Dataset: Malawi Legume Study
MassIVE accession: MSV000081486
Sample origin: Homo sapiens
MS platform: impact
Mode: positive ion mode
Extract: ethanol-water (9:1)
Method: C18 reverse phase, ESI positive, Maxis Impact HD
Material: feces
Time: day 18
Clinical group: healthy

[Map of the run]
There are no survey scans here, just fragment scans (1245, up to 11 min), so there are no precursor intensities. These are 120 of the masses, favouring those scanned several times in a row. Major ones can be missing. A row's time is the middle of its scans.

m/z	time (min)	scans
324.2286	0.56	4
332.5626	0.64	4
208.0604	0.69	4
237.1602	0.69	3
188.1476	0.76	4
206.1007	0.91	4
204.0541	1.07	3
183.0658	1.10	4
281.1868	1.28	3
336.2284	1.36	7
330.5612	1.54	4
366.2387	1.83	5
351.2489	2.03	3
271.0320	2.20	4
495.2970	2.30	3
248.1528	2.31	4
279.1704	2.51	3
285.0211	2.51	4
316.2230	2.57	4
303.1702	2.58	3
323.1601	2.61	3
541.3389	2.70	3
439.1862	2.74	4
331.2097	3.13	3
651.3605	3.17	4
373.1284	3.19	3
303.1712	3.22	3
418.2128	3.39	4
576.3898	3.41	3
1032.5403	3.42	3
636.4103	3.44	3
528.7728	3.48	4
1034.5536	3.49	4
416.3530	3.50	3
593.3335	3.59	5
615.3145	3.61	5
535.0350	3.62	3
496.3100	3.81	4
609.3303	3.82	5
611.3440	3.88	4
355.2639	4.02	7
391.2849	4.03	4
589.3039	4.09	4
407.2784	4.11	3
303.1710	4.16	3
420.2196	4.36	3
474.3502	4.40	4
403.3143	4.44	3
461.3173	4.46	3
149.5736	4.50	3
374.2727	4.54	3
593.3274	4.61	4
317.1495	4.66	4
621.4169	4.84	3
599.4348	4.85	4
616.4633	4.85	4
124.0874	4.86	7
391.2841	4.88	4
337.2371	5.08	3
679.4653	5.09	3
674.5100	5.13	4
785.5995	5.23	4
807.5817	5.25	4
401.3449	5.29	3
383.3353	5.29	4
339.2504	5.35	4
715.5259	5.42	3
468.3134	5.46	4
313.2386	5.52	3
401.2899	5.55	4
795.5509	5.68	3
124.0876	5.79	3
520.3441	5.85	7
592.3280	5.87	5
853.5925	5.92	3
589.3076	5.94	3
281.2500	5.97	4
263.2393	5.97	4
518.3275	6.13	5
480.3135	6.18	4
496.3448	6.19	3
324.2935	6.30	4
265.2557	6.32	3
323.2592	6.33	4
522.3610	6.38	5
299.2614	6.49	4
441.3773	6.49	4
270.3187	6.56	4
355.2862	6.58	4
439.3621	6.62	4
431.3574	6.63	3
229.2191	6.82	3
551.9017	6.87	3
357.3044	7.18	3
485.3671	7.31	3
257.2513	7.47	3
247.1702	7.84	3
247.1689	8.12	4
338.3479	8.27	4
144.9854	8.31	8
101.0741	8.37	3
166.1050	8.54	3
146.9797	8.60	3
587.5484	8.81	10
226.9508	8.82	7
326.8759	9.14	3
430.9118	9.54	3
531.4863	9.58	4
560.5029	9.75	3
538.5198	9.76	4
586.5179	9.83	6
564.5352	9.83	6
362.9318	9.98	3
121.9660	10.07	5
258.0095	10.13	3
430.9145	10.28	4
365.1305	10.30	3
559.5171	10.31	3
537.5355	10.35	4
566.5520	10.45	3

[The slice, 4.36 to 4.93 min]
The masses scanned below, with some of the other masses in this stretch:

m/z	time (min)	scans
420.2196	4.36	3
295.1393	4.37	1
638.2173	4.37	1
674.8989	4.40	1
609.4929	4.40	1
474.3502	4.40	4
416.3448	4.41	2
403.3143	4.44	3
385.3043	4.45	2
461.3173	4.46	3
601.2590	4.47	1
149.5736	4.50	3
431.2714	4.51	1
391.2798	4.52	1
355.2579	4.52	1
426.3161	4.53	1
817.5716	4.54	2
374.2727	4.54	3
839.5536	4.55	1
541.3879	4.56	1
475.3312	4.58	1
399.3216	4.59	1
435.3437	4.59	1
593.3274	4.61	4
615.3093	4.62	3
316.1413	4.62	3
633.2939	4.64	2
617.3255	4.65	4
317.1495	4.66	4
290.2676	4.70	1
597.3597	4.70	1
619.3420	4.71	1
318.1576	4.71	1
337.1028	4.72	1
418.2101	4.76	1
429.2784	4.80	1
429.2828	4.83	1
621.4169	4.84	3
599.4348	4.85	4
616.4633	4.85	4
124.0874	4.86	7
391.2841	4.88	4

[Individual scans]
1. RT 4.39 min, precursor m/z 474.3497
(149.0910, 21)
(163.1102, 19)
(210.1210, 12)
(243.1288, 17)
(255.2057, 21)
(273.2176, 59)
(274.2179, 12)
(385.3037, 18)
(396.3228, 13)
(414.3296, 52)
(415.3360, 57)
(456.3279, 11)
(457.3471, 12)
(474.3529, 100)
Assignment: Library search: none. Formula: undetermined. Precursor loses C2H4O2 to 414.3296. Fragments with one fitting formula: 149.0910 C5H13N2O3+.

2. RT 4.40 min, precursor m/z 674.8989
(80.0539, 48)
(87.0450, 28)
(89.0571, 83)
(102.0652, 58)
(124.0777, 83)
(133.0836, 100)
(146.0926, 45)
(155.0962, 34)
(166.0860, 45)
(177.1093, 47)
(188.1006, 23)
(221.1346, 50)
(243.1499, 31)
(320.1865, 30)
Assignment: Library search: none. Formula: undetermined. Fragments with one fitting formula: 102.0652 C3H8N3O+, 87.0450 C4H7O2+.

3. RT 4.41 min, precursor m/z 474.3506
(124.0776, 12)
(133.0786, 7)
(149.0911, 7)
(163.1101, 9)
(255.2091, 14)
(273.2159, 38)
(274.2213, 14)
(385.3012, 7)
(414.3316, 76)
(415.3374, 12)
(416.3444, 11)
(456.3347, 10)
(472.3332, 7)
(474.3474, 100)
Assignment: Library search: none. Formula: undetermined. Precursor loses C2H4O2 to 414.3316. Fragments with one fitting formula: 149.0911 C5H13N2O3+.

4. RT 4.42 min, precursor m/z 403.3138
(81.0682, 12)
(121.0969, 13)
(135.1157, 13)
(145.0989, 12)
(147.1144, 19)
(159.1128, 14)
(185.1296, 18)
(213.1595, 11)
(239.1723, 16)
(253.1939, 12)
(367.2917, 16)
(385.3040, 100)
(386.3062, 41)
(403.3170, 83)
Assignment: Tentative composition C21H43N2O5+. This scan alone may not settle the call. Estimated probability 0.66.
Peak formulas, by exact mass: 403.3170 precursor; 385.3040 C21H41N2O4+ (loss of H2O); 213.1595 C11H21N2O2+; 185.1296 C9H17N2O2+; 159.1128 C7H15N2O2+; 135.1157 C10H15+; 121.0969 C4H13N2O2+

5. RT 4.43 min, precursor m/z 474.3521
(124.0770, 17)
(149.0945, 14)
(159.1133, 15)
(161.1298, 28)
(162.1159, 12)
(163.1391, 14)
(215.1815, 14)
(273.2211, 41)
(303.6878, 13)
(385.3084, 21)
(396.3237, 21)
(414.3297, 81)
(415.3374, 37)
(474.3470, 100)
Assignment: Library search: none. Formula: undetermined. Precursor loses C2H4O2 to 414.3297. Fragments with one fitting formula: 124.0770 C7H10NO+.

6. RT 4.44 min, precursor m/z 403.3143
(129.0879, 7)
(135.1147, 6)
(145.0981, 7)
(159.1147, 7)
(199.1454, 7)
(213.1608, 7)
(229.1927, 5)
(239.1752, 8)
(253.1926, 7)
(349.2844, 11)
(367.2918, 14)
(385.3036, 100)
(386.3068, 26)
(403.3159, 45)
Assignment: Tentative composition C21H43N2O5+. This scan alone may not settle the call. Estimated probability 0.70.
Peak formulas, by exact mass: 403.3159 precursor; 385.3036 C21H41N2O4+ (loss of H2O); 349.2844 C21H37N2O2+ (loss of 3 H2O); 229.1927 C12H25N2O2+; 213.1608 C11H21N2O2+; 199.1454 C10H19N2O2+; 145.0981 C6H13N2O2+

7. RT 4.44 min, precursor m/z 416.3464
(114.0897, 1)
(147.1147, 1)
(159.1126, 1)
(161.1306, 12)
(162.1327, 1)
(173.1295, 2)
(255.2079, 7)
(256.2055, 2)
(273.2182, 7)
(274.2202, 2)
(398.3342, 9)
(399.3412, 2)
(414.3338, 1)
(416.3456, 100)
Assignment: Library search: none. Formula: undetermined. Precursor loses H2O to 398.3342.

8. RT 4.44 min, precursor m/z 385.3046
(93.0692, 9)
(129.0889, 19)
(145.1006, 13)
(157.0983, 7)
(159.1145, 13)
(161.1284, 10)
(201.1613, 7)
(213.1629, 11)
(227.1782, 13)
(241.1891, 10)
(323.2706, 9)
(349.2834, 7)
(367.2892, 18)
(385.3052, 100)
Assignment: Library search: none. Formula: undetermined. Precursor loses 2 H2O to 349.2834.

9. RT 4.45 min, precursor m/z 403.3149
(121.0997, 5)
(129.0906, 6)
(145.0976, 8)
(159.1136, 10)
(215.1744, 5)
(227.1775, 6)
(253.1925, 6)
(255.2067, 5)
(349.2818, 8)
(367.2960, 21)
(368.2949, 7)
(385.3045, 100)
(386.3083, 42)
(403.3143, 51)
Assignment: Tentative composition C21H43N2O5+. This scan alone may not settle the call. Estimated probability 0.69.
Peak formulas, by exact mass: 403.3143 precursor; 385.3045 C21H41N2O4+ (loss of H2O); 367.2960 C21H39N2O3+ (loss of 2 H2O); 255.2067 C14H27N2O2+; 215.1744 C11H23N2O2+; 159.1136 C7H15N2O2+; 145.0976 C6H13N2O2+; 129.0906 C7H13O2+

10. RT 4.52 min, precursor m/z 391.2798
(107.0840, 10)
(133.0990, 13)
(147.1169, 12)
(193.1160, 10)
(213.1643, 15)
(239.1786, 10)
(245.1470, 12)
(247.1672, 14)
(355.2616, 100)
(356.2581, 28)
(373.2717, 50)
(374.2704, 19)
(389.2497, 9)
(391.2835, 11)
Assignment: Tentative composition C22H40NaO4+. This scan alone may not settle the call. Estimated probability 0.65.
Peak formulas, by exact mass: 391.2835 precursor; 373.2717 C22H38NaO3+ (loss of H2O); 247.1672 C14H24NaO2+; 213.1643 C16H21+; 147.1169 C11H15+

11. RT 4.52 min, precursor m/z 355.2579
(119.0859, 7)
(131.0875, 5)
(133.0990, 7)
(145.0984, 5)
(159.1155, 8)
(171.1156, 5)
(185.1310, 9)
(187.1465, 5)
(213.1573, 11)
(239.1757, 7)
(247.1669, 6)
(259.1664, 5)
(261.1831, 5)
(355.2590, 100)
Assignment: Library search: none. Formula: undetermined. Fragments with one fitting formula: 119.0859 C9H11+.

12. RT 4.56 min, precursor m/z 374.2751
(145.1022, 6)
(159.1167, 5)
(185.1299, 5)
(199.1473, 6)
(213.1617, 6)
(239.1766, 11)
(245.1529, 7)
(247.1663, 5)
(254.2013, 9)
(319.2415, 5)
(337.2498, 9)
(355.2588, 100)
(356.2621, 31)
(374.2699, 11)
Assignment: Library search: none. Formula: undetermined. Fragments with one fitting formula: 159.1167 C12H15+, 145.1022 C11H13+.

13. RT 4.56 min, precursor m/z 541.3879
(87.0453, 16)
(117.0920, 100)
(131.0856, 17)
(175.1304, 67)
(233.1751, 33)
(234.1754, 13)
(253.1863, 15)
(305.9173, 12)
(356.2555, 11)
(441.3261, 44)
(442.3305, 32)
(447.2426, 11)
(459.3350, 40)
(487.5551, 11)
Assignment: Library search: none. Formula: undetermined. Fragments with one fitting formula: 131.0856 C10H11+, 117.0920 C6H13O2+, 87.0453 C4H7O2+.

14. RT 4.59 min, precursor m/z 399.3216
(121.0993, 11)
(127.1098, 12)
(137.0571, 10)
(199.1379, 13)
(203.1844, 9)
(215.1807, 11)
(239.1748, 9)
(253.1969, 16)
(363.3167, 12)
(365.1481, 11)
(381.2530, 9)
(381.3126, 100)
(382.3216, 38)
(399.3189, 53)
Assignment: Tentative composition C22H43N2O4+. Estimated probability 0.53.
Peak formulas, by exact mass: 399.3189 precursor; 381.3126 C22H41N2O3+ (loss of H2O); 253.1969 C19H25+; 239.1748 C13H23N2O2+; 215.1807 C16H23+

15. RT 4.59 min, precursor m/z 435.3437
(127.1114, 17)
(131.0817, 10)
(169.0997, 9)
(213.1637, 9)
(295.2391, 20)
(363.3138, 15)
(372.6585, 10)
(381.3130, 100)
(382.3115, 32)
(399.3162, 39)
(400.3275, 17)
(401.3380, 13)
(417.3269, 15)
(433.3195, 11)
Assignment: The ion is C27H47O4+. This scan alone may not settle the call.

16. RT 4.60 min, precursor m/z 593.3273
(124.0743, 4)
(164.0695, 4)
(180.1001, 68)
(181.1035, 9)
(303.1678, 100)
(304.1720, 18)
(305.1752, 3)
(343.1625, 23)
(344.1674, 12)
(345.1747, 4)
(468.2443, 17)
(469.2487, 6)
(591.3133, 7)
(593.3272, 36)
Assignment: C33H45N4O6+; most likely C33H44N4O6 as [M+H]+. No structure assigned. Estimated probability 0.99. Likely class: Tetrapyrroles and derivatives.
Peak formulas, by exact mass: 593.3272 precursor; 344.1674 C23H22NO2+; 343.1625 C14H23N4O6+
Ranked candidates for C33H44N4O6 [M+H]+: Urobilinogen, CCC1=C(C)C(Cc2[nH]c(Cc3[nH]c(CC4NC(=O)C(C)=C4CC)c(C)c3CCC(=O)O)c(CCC(=O)O)c2C)NC1=O, p=0.47; CCC1=C(C)C(Cc2[nH]c(Cc3[nH]c(CC4NC(=O)C(CC)=C4C)c(C)c3CCC(=O)O)c(CCC(=O)O)c2C)NC1=O, p=0.14; not listed, p=0.39

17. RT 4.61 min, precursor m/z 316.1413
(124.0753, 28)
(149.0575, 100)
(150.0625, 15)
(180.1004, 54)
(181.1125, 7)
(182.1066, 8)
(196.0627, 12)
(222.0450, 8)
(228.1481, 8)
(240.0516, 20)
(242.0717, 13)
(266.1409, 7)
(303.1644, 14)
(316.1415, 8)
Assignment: Tentative composition C15H18N5O3+. Estimated probability 0.53.
Peak formulas, by exact mass: 316.1415 precursor; 228.1481 C14H18N3+ (loss of CN2O3); 196.0627 C10H6N5+; 124.0753 C7H10NO+

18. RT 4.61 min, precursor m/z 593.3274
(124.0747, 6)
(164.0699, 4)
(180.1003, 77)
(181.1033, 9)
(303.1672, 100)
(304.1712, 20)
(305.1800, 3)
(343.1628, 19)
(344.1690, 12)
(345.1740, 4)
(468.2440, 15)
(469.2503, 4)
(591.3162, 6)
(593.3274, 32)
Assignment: C33H45N4O6+; most likely C33H44N4O6 as [M+H]+. No structure assigned. Estimated probability 0.99.
Peak formulas, by exact mass: 593.3274 precursor; 303.1672 C12H23N4O5+; 164.0699 C9H10NO2+
Ranked candidates for C33H44N4O6 [M+H]+: Urobilinogen, CCC1=C(C)C(Cc2[nH]c(Cc3[nH]c(CC4NC(=O)C(C)=C4CC)c(C)c3CCC(=O)O)c(CCC(=O)O)c2C)NC1=O, p=0.47; CCC1=C(C)C(Cc2[nH]c(Cc3[nH]c(CC4NC(=O)C(CC)=C4C)c(C)c3CCC(=O)O)c(CCC(=O)O)c2C)NC1=O, p=0.14; not listed, p=0.39

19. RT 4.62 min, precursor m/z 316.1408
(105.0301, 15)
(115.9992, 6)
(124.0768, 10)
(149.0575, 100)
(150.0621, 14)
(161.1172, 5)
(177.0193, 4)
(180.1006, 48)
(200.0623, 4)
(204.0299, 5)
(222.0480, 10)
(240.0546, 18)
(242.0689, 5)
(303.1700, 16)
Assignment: Tentative composition C15H18N5O3+. Estimated probability 0.55.
Peak formulas, by exact mass: 124.0768 C7H10NO+; 105.0301 C2H5N2O3+

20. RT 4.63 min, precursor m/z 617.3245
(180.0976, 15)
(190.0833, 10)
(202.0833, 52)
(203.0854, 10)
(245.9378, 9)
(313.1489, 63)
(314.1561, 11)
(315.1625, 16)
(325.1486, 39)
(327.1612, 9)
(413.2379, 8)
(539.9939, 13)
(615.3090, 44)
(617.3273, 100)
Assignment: Tentative composition C33H44N4NaO6+. The selected precursor is its M+2 isotope peak. Estimated probability 0.70.

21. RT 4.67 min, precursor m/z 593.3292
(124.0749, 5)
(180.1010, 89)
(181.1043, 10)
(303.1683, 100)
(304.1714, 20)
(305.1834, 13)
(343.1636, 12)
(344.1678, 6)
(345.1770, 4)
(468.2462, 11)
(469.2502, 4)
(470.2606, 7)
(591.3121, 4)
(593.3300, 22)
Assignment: C33H45N4O6+; most likely C33H44N4O6 as [M+H]+. No structure assigned. Estimated probability 0.99.
Peak formulas, by exact mass: 593.3300 precursor; 468.2462 C26H34N3O5+; 345.1770 C14H25N4O6+; 305.1834 C12H25N4O5+; 180.1010 C10H14NO2+; 124.0749 C7H10NO+
Ranked candidates for C33H44N4O6 [M+H]+: Urobilinogen, CCC1=C(C)C(Cc2[nH]c(Cc3[nH]c(CC4NC(=O)C(C)=C4CC)c(C)c3CCC(=O)O)c(CCC(=O)O)c2C)NC1=O, p=0.47; CCC1=C(C)C(Cc2[nH]c(Cc3[nH]c(CC4NC(=O)C(CC)=C4C)c(C)c3CCC(=O)O)c(CCC(=O)O)c2C)NC1=O, p=0.14; not listed, p=0.39

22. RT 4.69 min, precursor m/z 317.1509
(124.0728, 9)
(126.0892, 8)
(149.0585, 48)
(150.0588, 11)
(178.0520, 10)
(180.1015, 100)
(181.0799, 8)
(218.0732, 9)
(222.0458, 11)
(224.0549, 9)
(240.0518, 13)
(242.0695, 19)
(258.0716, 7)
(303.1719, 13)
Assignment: Tentative composition C17H21N2O4+. Estimated probability 0.53.
Peak formulas, by exact mass: 180.1015 C10H14NO2+; 149.0585 C9H9O2+

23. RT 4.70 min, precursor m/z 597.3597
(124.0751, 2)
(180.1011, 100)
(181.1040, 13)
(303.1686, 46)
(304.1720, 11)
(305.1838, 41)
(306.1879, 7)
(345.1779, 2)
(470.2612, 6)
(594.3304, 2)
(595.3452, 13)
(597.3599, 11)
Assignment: Tentatively Stercobilinogen, CCC1C(=O)NC(Cc2[nH]c(Cc3[nH]c(CC4NC(=O)C(C)C4CC)c(C)c3CCC(=O)O)c(CCC(=O)O)c2C)C1C (C33H48N4O6, [M+H]+). Estimated probability 0.55.
Peak formulas, by exact mass: 597.3599 precursor; 180.1011 C10H14NO2+
Ranked candidates for C33H48N4O6 [M+H]+: Stercobilinogen, CCC1C(=O)NC(Cc2[nH]c(Cc3[nH]c(CC4NC(=O)C(C)C4CC)c(C)c3CCC(=O)O)c(CCC(=O)O)c2C)C1C, p=0.55; not listed, p=0.45

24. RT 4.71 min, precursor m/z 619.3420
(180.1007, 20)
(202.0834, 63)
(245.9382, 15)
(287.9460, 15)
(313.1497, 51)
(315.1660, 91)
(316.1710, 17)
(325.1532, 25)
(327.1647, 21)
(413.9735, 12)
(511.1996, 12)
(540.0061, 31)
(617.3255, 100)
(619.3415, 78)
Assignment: Elutes with scan 23, and the two masses fit one molecule, C33H48N4O6, as [M+H]+ there and [M+Na]+ here. The ion is then C33H48N4NaO6+.

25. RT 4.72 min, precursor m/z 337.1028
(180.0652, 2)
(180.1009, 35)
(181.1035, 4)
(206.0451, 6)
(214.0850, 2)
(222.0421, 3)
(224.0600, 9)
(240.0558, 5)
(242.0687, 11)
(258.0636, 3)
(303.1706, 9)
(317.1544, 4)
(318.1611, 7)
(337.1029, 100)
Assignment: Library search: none. Ranked ion formulas (unconfirmed): C15H17N2O7+, score 0.33.

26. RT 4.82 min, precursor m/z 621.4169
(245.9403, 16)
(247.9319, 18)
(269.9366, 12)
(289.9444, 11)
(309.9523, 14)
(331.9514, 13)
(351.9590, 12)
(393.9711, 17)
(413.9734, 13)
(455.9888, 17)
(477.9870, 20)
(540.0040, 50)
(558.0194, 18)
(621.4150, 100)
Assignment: Tentative composition C30H62NaO11+. Another ion of the same compound would help confirm this. Some main peaks are unassigned, so the spectrum may be mixed.

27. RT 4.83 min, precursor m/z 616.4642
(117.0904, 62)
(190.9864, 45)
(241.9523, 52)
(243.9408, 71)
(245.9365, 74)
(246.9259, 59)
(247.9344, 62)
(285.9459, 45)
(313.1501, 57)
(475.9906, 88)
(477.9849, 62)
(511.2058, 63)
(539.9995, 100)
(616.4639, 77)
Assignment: The ion is C30H66NO11+. This scan alone may not settle the call. Some main peaks are unassigned, so the spectrum may be mixed.

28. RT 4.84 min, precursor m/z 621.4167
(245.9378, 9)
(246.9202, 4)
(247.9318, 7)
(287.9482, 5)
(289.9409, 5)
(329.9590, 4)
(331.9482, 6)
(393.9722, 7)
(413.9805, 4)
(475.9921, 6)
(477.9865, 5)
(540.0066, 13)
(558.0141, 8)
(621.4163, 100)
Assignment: The ion is C30H62NaO11+. Another ion of the same compound would help confirm this.

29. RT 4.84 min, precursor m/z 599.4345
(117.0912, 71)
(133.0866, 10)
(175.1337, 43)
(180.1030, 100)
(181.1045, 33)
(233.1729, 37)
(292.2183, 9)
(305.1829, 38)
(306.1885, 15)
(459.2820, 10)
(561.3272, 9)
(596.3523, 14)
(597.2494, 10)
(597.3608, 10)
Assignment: The ion is C30H63O11+. This scan alone may not settle the call. Some main peaks are unassigned, so the spectrum may be mixed.

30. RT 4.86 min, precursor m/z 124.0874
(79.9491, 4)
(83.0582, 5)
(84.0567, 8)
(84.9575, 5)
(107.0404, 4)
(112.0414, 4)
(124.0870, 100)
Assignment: Tentative composition C6H10N3+.

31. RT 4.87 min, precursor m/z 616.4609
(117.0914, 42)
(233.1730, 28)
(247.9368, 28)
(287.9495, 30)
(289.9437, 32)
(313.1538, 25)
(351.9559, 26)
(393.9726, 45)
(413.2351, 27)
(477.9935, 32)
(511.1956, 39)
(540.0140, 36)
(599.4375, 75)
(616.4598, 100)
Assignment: The ion is C30H66NO11+. This scan alone may not settle the call. Some main peaks are unassigned, so the spectrum may be mixed.

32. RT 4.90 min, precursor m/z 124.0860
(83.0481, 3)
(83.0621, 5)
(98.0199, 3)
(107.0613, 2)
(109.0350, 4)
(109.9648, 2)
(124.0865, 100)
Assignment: The ion is C6H10N3+. This scan alone may not settle the call.

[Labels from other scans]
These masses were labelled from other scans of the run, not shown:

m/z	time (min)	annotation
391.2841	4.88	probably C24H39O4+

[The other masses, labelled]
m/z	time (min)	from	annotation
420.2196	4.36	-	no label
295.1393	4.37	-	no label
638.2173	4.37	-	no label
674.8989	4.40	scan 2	no label
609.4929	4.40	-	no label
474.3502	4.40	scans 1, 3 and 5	no label
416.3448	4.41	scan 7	no label
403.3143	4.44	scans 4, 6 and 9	tentatively C21H43N2O5+
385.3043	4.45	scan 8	no label
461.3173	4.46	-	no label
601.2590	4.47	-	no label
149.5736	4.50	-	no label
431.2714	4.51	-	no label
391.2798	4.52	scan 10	tentatively C22H40NaO4+
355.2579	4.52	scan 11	no label
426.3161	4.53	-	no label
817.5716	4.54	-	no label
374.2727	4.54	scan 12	no label
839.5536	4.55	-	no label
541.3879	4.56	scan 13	no label
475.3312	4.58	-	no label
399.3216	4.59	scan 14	tentatively C22H43N2O4+
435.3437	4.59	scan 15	probably C27H47O4+
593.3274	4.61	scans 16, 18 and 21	probably C33H44N4O6 [M+H]+
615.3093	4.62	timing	probably [M+Na]+ of the molecule that gives 593.3274 (C33H44N4O6)
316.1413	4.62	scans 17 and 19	tentatively C15H18N5O3+
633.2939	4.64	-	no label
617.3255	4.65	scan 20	perhaps an isotope peak of C33H44N4NaO6+
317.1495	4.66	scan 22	tentatively C17H21N2O4+
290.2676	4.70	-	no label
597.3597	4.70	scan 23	tentatively Stercobilinogen, C33H48N4O6 [M+H]+
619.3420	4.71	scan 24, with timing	probably [M+Na]+ of the molecule that gives 597.3597 (tentatively Stercobilinogen)
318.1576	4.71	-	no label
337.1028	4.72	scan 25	no label
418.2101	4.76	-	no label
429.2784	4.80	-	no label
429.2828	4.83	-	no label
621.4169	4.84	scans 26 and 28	tentatively C30H62NaO11+ (the spectrum may be mixed)
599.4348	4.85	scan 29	probably C30H63O11+ (the spectrum may be mixed)
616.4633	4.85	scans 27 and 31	probably C30H66NO11+ (the spectrum may be mixed)
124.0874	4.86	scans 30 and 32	tentatively C6H10N3+

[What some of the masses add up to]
- At 4.61 min, 2 masses probably come from one molecule, C33H44N4O6: 593.3274 [M+H]+ and 615.3093 [M+Na]+.
- At 4.70 min, 2 masses probably come from one molecule, tentatively Stercobilinogen (C33H48N4O6): 597.3597 [M+H]+ and 619.3420 [M+Na]+.